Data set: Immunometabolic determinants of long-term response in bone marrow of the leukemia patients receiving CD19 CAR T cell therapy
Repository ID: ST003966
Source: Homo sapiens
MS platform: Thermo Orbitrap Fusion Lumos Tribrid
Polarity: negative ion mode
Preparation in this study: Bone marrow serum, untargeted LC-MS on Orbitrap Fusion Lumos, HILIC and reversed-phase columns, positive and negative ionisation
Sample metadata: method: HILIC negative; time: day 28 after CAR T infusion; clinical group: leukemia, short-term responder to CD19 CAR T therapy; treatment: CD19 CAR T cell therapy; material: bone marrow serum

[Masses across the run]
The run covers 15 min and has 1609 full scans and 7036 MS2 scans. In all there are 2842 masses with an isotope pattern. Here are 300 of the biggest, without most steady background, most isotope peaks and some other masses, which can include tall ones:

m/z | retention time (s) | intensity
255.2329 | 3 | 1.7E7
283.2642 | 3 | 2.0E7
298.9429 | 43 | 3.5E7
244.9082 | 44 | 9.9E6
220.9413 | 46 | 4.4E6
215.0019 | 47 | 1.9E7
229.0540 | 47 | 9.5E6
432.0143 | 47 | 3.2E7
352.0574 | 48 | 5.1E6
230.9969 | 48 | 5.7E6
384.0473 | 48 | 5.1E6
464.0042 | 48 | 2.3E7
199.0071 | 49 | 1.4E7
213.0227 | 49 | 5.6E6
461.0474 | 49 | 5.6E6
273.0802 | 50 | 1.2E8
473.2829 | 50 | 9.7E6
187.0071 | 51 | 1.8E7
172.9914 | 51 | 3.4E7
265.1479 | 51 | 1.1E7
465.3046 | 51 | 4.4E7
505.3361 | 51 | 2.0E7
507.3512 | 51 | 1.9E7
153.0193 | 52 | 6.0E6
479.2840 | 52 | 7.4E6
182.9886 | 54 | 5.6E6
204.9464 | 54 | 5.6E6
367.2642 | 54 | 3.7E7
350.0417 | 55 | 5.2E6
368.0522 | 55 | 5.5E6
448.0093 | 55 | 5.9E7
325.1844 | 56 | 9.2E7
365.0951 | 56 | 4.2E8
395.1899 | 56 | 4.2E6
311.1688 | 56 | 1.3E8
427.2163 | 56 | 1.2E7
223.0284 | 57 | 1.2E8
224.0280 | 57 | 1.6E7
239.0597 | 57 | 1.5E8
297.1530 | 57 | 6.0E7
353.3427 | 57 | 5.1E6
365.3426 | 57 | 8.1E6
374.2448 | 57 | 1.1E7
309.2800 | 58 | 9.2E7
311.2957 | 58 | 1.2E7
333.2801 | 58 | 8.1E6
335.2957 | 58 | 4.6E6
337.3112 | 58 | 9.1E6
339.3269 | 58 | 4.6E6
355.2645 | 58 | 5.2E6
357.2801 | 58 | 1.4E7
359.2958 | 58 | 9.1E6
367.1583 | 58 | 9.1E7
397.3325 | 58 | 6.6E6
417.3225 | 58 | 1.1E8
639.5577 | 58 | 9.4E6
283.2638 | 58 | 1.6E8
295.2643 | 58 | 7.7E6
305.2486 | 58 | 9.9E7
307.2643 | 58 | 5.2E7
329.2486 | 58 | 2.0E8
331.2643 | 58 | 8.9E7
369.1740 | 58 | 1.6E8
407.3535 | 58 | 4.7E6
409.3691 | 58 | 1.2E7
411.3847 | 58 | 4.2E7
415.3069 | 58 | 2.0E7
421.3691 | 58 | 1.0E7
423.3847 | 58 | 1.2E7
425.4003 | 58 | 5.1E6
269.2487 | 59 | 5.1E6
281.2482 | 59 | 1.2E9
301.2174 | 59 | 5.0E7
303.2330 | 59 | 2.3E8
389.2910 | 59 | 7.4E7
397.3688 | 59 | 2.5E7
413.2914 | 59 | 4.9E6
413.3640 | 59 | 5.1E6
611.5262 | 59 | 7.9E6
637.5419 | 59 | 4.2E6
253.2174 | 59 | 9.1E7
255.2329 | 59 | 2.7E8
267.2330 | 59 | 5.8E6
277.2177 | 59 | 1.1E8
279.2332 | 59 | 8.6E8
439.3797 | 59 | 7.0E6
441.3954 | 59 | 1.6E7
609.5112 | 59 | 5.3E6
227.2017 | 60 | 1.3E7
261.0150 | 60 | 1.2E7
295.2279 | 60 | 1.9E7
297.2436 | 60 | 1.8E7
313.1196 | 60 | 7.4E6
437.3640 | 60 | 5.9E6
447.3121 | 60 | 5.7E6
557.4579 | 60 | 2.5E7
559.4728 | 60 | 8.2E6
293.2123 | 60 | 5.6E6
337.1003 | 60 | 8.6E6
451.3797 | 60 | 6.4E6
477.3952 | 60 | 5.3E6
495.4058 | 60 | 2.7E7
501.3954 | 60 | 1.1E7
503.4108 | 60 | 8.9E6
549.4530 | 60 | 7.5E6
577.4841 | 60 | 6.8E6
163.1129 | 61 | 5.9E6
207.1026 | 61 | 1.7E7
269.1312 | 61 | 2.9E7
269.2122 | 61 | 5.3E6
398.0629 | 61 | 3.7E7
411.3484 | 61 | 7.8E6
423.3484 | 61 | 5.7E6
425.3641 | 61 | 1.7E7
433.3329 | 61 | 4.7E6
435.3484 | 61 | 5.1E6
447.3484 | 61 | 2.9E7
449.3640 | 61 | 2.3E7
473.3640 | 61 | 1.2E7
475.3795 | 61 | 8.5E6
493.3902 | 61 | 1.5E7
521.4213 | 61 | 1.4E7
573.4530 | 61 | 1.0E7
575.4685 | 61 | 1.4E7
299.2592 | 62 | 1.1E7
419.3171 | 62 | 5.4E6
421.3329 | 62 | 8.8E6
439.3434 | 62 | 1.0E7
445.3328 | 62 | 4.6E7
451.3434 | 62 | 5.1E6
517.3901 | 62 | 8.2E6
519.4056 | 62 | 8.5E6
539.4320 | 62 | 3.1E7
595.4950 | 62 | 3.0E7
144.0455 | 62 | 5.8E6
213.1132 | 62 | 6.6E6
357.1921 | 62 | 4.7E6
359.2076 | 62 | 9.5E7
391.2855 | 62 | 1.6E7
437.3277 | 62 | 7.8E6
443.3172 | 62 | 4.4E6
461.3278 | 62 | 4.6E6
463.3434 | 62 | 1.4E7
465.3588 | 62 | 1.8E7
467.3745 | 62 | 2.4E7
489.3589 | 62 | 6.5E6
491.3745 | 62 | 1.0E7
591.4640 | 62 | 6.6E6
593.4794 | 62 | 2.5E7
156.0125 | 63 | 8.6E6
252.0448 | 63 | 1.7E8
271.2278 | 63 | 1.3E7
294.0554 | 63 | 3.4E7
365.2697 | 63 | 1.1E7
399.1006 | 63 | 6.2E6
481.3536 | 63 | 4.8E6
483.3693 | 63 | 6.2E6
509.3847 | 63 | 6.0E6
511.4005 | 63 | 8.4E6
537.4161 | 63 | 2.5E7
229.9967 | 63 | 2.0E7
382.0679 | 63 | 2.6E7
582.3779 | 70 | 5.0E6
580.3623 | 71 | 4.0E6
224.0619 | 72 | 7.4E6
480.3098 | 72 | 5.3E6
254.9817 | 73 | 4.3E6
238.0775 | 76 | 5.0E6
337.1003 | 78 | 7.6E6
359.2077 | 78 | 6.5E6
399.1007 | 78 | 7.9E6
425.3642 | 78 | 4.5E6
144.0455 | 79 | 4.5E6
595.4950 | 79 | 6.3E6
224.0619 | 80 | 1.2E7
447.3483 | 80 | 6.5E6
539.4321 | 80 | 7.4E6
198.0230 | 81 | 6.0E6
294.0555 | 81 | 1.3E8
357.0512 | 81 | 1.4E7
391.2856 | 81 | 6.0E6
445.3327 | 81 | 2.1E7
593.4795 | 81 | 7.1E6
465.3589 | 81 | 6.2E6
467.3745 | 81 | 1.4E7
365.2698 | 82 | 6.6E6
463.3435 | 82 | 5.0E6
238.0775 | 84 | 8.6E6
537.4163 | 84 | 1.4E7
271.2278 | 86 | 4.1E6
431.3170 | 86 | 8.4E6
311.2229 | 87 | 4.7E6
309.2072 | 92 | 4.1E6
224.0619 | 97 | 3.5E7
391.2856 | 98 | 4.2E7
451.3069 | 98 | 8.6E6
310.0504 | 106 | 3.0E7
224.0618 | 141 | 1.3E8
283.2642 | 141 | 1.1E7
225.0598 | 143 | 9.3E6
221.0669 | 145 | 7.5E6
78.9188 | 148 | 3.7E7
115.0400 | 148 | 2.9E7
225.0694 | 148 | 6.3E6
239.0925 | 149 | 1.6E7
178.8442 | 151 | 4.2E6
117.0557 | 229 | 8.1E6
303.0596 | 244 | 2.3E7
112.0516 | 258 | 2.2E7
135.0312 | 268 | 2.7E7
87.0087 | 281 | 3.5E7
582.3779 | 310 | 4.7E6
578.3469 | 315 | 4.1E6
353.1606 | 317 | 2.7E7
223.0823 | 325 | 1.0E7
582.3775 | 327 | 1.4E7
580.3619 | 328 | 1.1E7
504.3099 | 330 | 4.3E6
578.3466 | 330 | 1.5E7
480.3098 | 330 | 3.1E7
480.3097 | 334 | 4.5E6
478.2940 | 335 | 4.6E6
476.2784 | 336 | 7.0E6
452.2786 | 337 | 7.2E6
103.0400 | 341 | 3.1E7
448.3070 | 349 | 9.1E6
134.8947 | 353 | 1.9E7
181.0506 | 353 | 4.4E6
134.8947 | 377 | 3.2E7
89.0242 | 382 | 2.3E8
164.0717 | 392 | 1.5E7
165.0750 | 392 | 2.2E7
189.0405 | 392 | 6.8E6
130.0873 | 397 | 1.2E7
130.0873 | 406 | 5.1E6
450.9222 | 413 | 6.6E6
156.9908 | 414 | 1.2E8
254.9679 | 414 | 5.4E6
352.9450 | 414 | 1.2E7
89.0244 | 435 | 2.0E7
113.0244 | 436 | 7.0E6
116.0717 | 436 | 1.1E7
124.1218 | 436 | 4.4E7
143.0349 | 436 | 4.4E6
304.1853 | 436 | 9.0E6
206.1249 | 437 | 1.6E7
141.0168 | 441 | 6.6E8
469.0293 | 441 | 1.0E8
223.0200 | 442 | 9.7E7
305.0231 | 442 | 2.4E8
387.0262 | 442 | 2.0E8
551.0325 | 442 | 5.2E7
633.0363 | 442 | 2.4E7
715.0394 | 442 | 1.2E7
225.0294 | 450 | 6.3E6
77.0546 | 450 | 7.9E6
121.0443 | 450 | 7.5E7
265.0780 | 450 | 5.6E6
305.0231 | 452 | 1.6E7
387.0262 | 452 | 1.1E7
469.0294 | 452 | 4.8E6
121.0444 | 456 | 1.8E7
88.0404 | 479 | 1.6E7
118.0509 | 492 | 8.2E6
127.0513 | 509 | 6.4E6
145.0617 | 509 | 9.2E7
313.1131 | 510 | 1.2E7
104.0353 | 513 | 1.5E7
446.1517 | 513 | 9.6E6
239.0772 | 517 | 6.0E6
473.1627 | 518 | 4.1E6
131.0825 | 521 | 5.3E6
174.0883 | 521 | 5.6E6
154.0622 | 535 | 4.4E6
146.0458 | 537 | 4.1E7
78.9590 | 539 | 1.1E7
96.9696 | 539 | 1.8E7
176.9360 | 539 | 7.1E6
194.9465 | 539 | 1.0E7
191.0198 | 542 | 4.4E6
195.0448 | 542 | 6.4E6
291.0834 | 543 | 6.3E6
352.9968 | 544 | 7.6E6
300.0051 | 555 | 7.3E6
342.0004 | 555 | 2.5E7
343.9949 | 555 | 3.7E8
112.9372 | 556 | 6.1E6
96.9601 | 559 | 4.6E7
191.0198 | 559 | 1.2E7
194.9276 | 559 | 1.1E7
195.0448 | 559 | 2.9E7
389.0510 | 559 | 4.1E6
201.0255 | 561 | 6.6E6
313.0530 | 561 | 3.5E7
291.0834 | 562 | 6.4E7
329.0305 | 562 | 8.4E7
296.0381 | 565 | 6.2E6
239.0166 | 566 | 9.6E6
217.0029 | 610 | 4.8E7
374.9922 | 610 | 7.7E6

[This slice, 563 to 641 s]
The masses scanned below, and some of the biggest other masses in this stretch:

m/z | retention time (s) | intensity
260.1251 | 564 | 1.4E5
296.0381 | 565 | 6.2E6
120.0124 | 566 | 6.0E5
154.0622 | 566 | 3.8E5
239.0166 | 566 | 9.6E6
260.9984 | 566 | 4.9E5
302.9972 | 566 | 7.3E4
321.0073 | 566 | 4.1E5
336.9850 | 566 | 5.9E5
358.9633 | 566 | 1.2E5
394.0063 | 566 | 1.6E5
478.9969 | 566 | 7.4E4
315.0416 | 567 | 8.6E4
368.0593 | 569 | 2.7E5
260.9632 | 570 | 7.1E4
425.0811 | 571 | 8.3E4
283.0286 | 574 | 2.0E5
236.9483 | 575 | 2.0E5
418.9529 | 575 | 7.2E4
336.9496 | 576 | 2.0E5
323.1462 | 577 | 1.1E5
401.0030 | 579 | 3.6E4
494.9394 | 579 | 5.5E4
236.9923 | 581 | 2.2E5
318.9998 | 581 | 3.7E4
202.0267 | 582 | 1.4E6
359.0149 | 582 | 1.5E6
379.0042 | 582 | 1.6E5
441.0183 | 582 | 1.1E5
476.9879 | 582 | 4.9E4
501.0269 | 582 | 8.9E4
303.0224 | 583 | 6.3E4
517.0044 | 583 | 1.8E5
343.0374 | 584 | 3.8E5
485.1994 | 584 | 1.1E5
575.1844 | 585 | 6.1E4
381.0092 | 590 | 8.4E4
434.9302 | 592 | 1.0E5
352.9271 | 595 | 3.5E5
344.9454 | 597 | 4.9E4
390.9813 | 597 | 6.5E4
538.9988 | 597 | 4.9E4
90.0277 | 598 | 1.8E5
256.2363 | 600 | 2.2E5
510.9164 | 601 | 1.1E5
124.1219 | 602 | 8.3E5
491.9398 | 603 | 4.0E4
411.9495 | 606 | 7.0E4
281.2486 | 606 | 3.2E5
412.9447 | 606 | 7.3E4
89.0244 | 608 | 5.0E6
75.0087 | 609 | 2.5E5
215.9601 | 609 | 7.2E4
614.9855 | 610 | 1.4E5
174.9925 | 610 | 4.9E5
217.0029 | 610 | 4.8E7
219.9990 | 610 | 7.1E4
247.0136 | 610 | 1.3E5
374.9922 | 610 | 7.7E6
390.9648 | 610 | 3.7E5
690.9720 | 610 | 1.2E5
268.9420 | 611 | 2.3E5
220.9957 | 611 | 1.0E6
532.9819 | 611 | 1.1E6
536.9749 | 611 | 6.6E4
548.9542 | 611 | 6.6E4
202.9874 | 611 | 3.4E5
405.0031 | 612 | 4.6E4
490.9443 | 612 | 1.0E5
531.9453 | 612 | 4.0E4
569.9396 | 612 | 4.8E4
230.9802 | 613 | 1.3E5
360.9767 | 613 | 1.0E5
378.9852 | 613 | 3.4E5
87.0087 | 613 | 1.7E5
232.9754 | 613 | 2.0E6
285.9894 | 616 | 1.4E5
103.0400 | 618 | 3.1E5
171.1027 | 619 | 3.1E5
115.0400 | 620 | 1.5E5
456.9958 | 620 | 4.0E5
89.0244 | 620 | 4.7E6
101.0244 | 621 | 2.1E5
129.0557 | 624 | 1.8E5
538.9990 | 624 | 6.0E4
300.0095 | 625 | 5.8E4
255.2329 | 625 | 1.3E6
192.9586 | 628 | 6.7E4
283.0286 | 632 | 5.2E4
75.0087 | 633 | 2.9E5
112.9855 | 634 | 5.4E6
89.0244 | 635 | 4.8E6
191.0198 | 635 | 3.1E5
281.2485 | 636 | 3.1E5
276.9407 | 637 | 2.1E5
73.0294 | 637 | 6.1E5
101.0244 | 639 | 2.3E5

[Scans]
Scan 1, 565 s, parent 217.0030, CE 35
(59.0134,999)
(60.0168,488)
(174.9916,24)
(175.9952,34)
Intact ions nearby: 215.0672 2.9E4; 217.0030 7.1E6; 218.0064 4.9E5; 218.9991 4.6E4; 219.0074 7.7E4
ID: Likely inorganic or metal-containing ion. This scan alone may not settle the call. (p = 0.78)

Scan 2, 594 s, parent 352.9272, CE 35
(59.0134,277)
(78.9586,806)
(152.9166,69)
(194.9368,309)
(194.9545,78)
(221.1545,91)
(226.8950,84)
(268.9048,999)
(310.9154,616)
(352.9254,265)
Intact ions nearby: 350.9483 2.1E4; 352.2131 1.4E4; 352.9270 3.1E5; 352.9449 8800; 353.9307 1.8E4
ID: Likely inorganic or metal-containing ion. (p = 0.80)

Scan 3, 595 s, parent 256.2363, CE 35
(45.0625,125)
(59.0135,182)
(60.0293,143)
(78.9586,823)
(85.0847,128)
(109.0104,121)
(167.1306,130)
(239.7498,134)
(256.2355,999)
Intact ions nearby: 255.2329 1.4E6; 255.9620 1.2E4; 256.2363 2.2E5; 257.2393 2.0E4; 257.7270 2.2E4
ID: Ion formula probably C16H31O2-. The selected precursor is its M+1 isotope peak.

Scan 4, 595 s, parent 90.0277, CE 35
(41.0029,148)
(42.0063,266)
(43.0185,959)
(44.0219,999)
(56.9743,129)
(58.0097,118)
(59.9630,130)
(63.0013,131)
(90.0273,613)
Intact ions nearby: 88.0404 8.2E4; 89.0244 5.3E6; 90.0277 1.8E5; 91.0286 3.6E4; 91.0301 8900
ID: The ion is C3H5O3-. The selected precursor is its M+1 isotope peak.

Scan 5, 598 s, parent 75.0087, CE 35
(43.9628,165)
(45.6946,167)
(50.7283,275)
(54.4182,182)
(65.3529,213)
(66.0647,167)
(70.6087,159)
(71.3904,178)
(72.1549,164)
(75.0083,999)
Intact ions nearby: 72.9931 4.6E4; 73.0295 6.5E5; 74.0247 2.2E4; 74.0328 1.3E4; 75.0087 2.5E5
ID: The ion is C2H3O3-. This scan alone may not settle the call. Some main peaks are unassigned, so the spectrum may be mixed.

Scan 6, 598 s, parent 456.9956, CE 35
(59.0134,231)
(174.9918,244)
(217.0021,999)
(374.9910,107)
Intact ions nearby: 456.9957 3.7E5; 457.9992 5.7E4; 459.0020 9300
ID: Likely metal adduct ion. (p = 0.57)

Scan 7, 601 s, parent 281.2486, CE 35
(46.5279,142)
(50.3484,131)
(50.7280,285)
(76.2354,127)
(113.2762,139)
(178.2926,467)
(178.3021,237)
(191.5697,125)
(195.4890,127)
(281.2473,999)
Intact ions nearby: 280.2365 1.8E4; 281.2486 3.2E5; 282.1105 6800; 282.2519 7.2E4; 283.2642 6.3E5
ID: Ion formula probably C18H33O2-. This scan alone may not settle the call. Some main peaks are unassigned, so the spectrum may be mixed.

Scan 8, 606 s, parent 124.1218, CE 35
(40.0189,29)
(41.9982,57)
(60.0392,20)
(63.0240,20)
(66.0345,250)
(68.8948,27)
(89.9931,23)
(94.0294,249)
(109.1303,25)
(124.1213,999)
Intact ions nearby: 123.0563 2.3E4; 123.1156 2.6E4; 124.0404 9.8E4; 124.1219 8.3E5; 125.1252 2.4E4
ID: No confident formula. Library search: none.

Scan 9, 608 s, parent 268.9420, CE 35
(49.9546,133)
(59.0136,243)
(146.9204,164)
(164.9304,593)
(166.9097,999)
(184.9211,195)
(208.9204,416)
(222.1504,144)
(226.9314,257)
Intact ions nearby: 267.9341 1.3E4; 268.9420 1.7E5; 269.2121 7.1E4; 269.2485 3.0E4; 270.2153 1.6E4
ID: Likely inorganic or metal-containing ion. (p = 0.80)

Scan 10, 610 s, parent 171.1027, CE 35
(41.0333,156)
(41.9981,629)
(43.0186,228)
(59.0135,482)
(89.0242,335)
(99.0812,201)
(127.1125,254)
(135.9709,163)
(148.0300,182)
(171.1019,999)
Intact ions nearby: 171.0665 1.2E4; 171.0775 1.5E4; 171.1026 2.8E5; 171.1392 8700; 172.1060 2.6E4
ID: The ion is C9H15O3-. This scan alone may not settle the call. (p = 0.91).
Peak formulas, by exact mass:
- 43.0186 C2H3O-
- 59.0135 C2H3O2-
- 89.0242 C3H5O3- (C6H10 lost)
- 99.0812 C6H11O- (C3H4O2 lost)
- 127.1125 C8H15O- (CO2 lost)
- 171.1019 C9H15O3- (precursor)

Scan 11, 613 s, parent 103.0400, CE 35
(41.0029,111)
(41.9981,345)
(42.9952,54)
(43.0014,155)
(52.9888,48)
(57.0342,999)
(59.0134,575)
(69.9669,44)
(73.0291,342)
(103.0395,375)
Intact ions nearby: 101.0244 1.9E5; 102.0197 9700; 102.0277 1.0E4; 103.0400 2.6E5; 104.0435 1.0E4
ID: The ion is C4H7O3-. (p = 1.00).
Peak formulas, by exact mass:
- 41.0029 C2HO- (C2H6O2 lost)
- 57.0342 C3H5O- (CH2O2 lost)
- 59.0134 C2H3O2- (C2H4O lost)
- 73.0291 C3H5O2- (CH2O lost)
- 103.0395 C4H7O3- (precursor)

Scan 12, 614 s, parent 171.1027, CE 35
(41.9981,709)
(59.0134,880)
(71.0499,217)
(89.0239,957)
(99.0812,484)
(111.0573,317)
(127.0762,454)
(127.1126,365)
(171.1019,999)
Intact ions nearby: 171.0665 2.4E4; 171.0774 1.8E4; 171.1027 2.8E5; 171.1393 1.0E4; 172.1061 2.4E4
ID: The ion is C9H15O3-. (p = 1.00).
Peak formulas, by exact mass:
- 59.0134 C2H3O2-
- 71.0499 C4H7O-
- 89.0239 C3H5O3- (C6H10 lost)
- 99.0812 C6H11O- (C3H4O2 lost)
- 127.0762 C7H11O2- (C2H4O lost)
- 127.1126 C8H15O- (CO2 lost)
- 171.1019 C9H15O3- (precursor)

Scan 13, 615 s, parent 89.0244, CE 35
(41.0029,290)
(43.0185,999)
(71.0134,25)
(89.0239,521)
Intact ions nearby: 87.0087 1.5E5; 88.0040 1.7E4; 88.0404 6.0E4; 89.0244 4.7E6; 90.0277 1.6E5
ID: The ion is C3H5O3-. Possibly formed in the source. (p = 1.00).
Peak formulas, by exact mass:
- 41.0029 C2HO- (CH4O2 lost)
- 43.0185 C2H3O- (CH2O2 lost)
- 89.0239 C3H5O3- (precursor)

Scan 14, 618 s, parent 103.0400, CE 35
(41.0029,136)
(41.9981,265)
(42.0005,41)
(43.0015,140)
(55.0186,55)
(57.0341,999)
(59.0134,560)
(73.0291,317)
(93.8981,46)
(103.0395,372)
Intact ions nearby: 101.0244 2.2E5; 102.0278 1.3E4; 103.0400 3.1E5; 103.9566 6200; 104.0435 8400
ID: The ion is C4H7O3-. (p = 1.00).
Peak formulas, by exact mass:
- 41.0029 C2HO- (C2H6O2 lost)
- 55.0186 C3H3O- (CH4O2 lost)
- 57.0341 C3H5O- (CH2O2 lost)
- 59.0134 C2H3O2- (C2H4O lost)
- 73.0291 C3H5O2- (CH2O lost)
- 103.0395 C4H7O3- (precursor)

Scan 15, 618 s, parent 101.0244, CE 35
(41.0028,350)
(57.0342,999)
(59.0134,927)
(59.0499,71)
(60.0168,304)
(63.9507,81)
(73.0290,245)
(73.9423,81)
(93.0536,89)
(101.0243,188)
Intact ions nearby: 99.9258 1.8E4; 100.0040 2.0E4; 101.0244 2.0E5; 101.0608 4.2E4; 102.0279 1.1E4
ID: The ion is C4H5O3-. (p = 1.00).
Peak formulas, by exact mass:
- 41.0028 C2HO- (C2H4O2 lost)
- 57.0342 C3H5O- (CO2 lost)
- 59.0134 C2H3O2- (C2H2O lost)
- 73.0290 C3H5O2- (CO lost)
- 101.0243 C4H5O3- (precursor)

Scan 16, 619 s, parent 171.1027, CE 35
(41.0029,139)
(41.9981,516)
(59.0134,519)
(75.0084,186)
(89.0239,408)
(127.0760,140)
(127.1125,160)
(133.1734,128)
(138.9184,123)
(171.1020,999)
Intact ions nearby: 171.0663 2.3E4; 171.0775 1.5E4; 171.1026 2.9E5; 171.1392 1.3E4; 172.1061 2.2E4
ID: The ion is C9H15O3-. (p = 1.00).
Peak formulas, by exact mass:
- 41.0029 C2HO-
- 59.0134 C2H3O2-
- 75.0084 C2H3O3- (C7H12 lost)
- 89.0239 C3H5O3- (C6H10 lost)
- 127.0760 C7H11O2- (C2H4O lost)
- 127.1125 C8H15O- (CO2 lost)
- 171.1020 C9H15O3- (precursor)

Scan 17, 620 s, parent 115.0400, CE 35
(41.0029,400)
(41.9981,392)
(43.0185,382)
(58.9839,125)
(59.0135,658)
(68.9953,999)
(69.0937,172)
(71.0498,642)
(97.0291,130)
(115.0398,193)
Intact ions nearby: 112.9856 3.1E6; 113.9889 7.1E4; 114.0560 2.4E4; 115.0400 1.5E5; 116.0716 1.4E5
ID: The ion is C5H7O3-. (p = 1.00).
Peak formulas, by exact mass:
- 41.0029 C2HO- (C3H6O2 lost)
- 43.0185 C2H3O- (C3H4O2 lost)
- 59.0135 C2H3O2- (C3H4O lost)
- 71.0498 C4H7O- (CO2 lost)
- 97.0291 C5H5O2- (H2O lost)
- 115.0398 C5H7O3- (precursor)

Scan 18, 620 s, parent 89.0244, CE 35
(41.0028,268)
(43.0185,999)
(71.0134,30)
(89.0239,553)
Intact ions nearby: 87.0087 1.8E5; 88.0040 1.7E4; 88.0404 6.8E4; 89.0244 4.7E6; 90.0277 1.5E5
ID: The ion is C3H5O3-. Possibly formed in the source. (p = 1.00).
Peak formulas, by exact mass:
- 41.0028 C2HO- (CH4O2 lost)
- 43.0185 C2H3O- (CH2O2 lost)
- 89.0239 C3H5O3- (precursor)

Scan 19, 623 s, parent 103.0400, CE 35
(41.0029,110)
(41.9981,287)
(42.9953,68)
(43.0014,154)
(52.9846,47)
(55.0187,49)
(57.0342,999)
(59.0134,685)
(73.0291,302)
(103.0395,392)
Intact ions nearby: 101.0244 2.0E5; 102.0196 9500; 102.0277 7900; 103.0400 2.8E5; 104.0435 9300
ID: The ion is C4H7O3-. (p = 1.00).
Peak formulas, by exact mass:
- 41.0029 C2HO- (C2H6O2 lost)
- 55.0187 C3H3O- (CH4O2 lost)
- 57.0342 C3H5O- (CH2O2 lost)
- 59.0134 C2H3O2- (C2H4O lost)
- 73.0291 C3H5O2- (CH2O lost)
- 103.0395 C4H7O3- (precursor)

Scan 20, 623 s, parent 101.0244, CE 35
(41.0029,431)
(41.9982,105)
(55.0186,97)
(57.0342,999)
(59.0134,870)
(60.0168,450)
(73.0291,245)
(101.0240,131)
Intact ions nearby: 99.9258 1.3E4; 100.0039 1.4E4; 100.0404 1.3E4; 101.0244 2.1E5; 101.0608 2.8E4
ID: The ion is C4H5O3-. (p = 1.00).
Peak formulas, by exact mass:
- 41.0029 C2HO- (C2H4O2 lost)
- 55.0186 C3H3O- (CH2O2 lost)
- 57.0342 C3H5O- (CO2 lost)
- 59.0134 C2H3O2- (C2H2O lost)
- 73.0291 C3H5O2- (CO lost)
- 101.0240 C4H5O3- (precursor)

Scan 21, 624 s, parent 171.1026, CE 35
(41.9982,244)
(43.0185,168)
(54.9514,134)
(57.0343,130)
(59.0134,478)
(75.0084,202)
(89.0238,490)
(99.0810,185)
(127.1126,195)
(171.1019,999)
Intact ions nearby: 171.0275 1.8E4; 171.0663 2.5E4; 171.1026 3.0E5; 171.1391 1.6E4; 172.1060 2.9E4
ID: The ion is C9H15O3-. (p = 1.00).
Peak formulas, by exact mass:
- 43.0185 C2H3O-
- 57.0343 C3H5O-
- 59.0134 C2H3O2-
- 75.0084 C2H3O3- (C7H12 lost)
- 89.0238 C3H5O3- (C6H10 lost)
- 99.0810 C6H11O- (C3H4O2 lost)
- 127.1126 C8H15O- (CO2 lost)
- 171.1019 C9H15O3- (precursor)

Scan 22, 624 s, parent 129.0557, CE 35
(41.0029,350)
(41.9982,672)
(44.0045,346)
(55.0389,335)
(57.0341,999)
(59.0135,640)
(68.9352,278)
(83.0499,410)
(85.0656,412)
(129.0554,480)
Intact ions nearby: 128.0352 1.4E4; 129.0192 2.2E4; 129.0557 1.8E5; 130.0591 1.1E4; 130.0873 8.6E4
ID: The ion is C6H9O3-. (p = 1.00).
Peak formulas, by exact mass:
- 41.0029 C2HO- (C4H8O2 lost)
- 57.0341 C3H5O- (C3H4O2 lost)
- 59.0135 C2H3O2- (C4H6O lost)
- 83.0499 C5H7O- (CH2O2 lost)
- 85.0656 C5H9O- (CO2 lost)
- 129.0554 C6H9O3- (precursor)

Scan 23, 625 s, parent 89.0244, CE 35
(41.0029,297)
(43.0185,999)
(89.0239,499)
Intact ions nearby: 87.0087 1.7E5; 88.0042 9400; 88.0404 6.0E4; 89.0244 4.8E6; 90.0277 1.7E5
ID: The ion is C3H5O3-. Possibly formed in the source. (p = 1.00).
Peak formulas, by exact mass:
- 41.0029 C2HO- (CH4O2 lost)
- 43.0185 C2H3O- (CH2O2 lost)
- 89.0239 C3H5O3- (precursor)

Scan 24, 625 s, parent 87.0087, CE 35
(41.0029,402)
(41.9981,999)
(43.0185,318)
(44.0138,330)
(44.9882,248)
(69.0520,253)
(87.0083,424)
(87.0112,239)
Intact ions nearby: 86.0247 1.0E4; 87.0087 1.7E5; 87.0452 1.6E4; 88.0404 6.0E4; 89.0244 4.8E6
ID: The ion is C3H3O3-. Some main peaks are unassigned, so the spectrum may be mixed.

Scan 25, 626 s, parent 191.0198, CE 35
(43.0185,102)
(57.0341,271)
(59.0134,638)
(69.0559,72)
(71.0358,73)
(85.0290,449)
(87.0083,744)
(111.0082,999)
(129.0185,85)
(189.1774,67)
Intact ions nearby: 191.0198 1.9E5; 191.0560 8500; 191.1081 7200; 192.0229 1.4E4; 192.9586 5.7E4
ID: Neutral formula C6H8O7 ([M-H]-); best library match Citric acid, SMILES O=C(O)CC(O)(CC(=O)O)C(=O)O. Class: Carboxylic acids and derivatives.
Peak formulas, by exact mass:
- 43.0185 C2H3O-
- 57.0341 C3H5O-
- 59.0134 C2H3O2- acetate or sugar cross-ring ion
- 85.0290 C4H5O2-
- 87.0083 C3H3O3-
- 111.0082 C5H3O3- (CH4O4 lost)
- 129.0185 C5H5O4- (CH2O3 lost)

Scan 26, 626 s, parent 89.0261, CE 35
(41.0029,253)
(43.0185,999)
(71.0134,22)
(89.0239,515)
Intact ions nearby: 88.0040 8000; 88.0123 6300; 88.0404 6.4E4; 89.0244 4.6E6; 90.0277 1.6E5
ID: The ion is C3H5O3-. (p = 0.92).
Peak formulas, by exact mass:
- 41.0029 C2HO- (CH4O2 lost)
- 43.0185 C2H3O- (CH2O2 lost)
- 89.0239 C3H5O3- (precursor)

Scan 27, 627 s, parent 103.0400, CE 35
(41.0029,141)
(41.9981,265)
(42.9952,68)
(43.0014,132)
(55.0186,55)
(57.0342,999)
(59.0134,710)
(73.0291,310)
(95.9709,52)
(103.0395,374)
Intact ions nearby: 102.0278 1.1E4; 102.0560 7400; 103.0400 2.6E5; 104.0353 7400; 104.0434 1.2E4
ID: The ion is C4H7O3-. (p = 1.00).
Peak formulas, by exact mass:
- 41.0029 C2HO- (C2H6O2 lost)
- 55.0186 C3H3O- (CH4O2 lost)
- 57.0342 C3H5O- (CH2O2 lost)
- 59.0134 C2H3O2- (C2H4O lost)
- 73.0291 C3H5O2- (CH2O lost)
- 103.0395 C4H7O3- (precursor)

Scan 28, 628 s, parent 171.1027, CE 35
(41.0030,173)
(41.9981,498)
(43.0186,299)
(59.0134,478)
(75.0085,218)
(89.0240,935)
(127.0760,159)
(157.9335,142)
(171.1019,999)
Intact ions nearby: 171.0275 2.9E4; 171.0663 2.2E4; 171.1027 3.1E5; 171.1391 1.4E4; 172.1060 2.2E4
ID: The ion is C9H15O3-. (p = 1.00).
Peak formulas, by exact mass:
- 41.0030 C2HO-
- 43.0186 C2H3O-
- 59.0134 C2H3O2-
- 75.0085 C2H3O3- (C7H12 lost)
- 89.0240 C3H5O3- (C6H10 lost)
- 127.0760 C7H11O2- (C2H4O lost)
- 171.1019 C9H15O3- (precursor)

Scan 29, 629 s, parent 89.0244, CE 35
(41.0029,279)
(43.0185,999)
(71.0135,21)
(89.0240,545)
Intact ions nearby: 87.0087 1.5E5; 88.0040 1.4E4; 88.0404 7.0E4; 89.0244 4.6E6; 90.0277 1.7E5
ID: The ion is C3H5O3-. Possibly formed in the source. (p = 1.00).
Peak formulas, by exact mass:
- 41.0029 C2HO- (CH4O2 lost)
- 43.0185 C2H3O- (CH2O2 lost)
- 89.0240 C3H5O3- (precursor)

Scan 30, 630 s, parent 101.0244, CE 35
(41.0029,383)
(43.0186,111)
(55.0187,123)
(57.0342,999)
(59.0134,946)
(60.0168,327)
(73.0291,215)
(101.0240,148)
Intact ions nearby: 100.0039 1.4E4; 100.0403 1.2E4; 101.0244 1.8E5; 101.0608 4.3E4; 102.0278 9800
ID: The ion is C4H5O3-. (p = 1.00).
Peak formulas, by exact mass:
- 41.0029 C2HO- (C2H4O2 lost)
- 43.0186 C2H3O- (C2H2O2 lost)
- 55.0187 C3H3O- (CH2O2 lost)
- 57.0342 C3H5O- (CO2 lost)
- 59.0134 C2H3O2- (C2H2O lost)
- 73.0291 C3H5O2- (CO lost)
- 101.0240 C4H5O3- (precursor)

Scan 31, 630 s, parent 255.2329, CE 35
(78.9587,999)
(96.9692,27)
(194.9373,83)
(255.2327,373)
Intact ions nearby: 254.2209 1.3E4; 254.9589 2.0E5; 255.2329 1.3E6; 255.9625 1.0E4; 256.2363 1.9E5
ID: Ion formula probably C16H31O2-. Some main peaks are unassigned, so the spectrum may be mixed.

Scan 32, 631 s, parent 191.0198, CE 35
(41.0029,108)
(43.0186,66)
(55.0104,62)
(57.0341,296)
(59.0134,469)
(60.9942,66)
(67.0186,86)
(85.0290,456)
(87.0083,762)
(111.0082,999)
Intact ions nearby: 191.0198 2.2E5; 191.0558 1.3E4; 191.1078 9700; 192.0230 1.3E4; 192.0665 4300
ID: [M-H]- of Citric acid (C6H8O7); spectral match. O=C(O)CC(O)(CC(=O)O)C(=O)O. Compound class: Carboxylic acids and derivatives.
Peak formulas, by exact mass:
- 41.0029 C2HO-
- 43.0186 C2H3O-
- 57.0341 C3H5O-
- 59.0134 C2H3O2- acetate or sugar cross-ring ion
- 67.0186 C4H3O-
- 85.0290 C4H5O2-
- 87.0083 C3H3O3-
- 111.0082 C5H3O3- (CH4O4 lost)

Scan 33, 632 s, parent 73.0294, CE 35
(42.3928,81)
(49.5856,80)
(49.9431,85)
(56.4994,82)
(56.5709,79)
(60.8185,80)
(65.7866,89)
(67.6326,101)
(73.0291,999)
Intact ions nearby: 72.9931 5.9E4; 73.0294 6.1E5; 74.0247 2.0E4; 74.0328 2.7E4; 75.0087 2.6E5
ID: The ion is C3H5O2-. This scan alone may not settle the call.

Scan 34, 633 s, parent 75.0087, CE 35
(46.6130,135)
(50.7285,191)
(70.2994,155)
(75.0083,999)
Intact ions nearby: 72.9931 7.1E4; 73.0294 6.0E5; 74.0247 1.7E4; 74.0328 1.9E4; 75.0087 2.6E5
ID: Ion formula probably C2H3O3-. This scan alone may not settle the call.

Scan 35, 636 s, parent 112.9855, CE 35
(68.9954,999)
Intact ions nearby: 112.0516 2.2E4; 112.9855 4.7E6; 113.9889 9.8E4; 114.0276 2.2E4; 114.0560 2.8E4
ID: [M-H]- of C2HF3O2, probably Trifluoroacetic acid, O=C(O)C(F)(F)F. (p = 0.76). Likely class: Carboxylic acids and derivatives.
Peak formulas, by exact mass:
- 68.9954 CF3- (CO2 lost)
Candidates for C2HF3O2 [M-H]-, with the chance of each:
- Trifluoroacetic acid, O=C(O)C(F)(F)F: 0.76
- none of these: 0.24

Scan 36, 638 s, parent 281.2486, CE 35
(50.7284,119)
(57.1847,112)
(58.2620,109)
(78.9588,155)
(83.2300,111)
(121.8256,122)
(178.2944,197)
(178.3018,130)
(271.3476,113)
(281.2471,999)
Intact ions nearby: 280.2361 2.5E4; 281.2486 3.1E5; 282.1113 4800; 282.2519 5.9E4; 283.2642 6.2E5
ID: Ion formula probably C18H33O2-. This scan alone may not settle the call. Some main peaks are unassigned, so the spectrum may be mixed.

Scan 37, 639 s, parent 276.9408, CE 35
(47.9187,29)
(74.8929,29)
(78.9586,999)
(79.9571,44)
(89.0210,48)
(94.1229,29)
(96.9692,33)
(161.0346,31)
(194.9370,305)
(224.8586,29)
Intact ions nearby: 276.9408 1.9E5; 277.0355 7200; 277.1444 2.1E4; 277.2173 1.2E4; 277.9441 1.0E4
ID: Likely inorganic or metal-containing ion. (p = 0.80)

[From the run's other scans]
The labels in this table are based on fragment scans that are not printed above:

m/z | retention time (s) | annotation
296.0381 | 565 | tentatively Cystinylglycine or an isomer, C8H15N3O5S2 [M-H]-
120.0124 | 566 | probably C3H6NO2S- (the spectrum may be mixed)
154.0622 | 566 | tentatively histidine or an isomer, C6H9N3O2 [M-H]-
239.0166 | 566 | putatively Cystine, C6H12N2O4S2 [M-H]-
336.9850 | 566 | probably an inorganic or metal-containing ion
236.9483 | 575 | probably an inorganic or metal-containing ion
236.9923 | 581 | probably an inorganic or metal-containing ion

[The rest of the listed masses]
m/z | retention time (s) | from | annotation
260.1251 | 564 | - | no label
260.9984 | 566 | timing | probably [M+Na-2H]- of the molecule that gives 239.0166 (putatively Cystine)
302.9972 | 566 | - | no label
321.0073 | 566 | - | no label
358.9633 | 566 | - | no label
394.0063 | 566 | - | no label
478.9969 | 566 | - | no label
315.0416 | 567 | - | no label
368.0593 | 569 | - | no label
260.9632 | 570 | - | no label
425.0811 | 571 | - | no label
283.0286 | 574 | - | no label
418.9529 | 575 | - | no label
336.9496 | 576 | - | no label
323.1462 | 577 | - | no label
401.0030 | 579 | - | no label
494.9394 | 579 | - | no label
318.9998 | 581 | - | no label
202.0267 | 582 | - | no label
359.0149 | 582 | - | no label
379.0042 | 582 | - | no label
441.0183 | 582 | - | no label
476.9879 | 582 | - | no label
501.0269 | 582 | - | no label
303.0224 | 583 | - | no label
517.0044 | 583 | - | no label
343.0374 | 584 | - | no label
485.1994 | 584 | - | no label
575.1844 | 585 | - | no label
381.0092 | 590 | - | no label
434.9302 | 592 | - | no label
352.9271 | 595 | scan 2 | probably an inorganic or metal-containing ion
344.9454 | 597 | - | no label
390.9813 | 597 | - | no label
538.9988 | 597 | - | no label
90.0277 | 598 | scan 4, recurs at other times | perhaps an isotope peak of C3H5O3- (perhaps background, or a peak's tail)
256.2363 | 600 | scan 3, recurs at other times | perhaps an isotope peak of C16H31O2- (perhaps background, or a peak's tail)
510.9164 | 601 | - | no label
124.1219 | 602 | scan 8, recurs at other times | no label (perhaps background, or a peak's tail)
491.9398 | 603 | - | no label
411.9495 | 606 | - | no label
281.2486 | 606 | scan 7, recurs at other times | tentatively C18H33O2- (the spectrum may be mixed) (perhaps background, or a peak's tail)
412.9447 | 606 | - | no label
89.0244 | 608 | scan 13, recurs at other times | C3H5O3- (perhaps background, or a peak's tail)
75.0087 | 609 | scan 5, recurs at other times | probably C2H3O3- (the spectrum may be mixed) (perhaps background, or a peak's tail)
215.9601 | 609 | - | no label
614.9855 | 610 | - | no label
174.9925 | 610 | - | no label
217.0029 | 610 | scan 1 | probably an inorganic or metal-containing ion
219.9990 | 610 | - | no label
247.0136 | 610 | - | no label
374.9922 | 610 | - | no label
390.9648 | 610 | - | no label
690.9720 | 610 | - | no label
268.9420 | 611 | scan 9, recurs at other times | probably an inorganic or metal-containing ion (perhaps background, or a peak's tail)
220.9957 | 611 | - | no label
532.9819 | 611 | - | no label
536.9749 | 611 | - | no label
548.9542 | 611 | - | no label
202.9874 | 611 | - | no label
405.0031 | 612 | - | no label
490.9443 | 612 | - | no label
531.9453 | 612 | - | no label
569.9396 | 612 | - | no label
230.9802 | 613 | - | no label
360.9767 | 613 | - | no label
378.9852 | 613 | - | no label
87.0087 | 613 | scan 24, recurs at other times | probably C3H3O3- (the spectrum may be mixed) (perhaps background, or a peak's tail)
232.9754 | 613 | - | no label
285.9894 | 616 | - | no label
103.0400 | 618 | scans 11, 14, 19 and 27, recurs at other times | C4H7O3- (perhaps background, or a peak's tail)
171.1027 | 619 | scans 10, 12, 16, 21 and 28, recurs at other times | probably C9H15O3- (perhaps background, or a peak's tail)
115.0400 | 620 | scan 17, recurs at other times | C5H7O3- (perhaps background, or a peak's tail)
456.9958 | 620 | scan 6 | probably a metal adduct ion
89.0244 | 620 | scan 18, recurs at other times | C3H5O3- (perhaps background, or a peak's tail)
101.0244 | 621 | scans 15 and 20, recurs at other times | C4H5O3- (perhaps background, or a peak's tail)
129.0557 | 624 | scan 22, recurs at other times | C6H9O3- (perhaps background, or a peak's tail)
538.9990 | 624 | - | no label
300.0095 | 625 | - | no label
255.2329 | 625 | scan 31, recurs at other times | tentatively C16H31O2- (the spectrum may be mixed) (perhaps background, or a peak's tail)
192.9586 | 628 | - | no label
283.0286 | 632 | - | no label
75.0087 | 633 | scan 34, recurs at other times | tentatively C2H3O3- (perhaps background, or a peak's tail)
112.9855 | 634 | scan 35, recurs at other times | likely Trifluoroacetic acid, C2HF3O2 [M-H]-, usually a lab contaminant (perhaps background, or a peak's tail)
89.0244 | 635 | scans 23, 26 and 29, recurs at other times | C3H5O3- (perhaps background, or a peak's tail)
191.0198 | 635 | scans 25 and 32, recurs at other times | putatively Citric acid, C6H8O7 [M-H]- (perhaps background, or a peak's tail)
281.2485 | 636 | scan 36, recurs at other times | tentatively C18H33O2- (the spectrum may be mixed) (perhaps background, or a peak's tail)
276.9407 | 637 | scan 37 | probably an inorganic or metal-containing ion
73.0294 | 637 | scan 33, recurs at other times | probably C3H5O2- (perhaps background, or a peak's tail)
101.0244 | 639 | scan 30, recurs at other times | C4H5O3- (perhaps background, or a peak's tail)

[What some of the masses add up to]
- At 566 s, 2 masses probably come from one molecule, putatively Cystine (C6H12N2O4S2): 239.0166 [M-H]- and 260.9984 [M+Na-2H]-.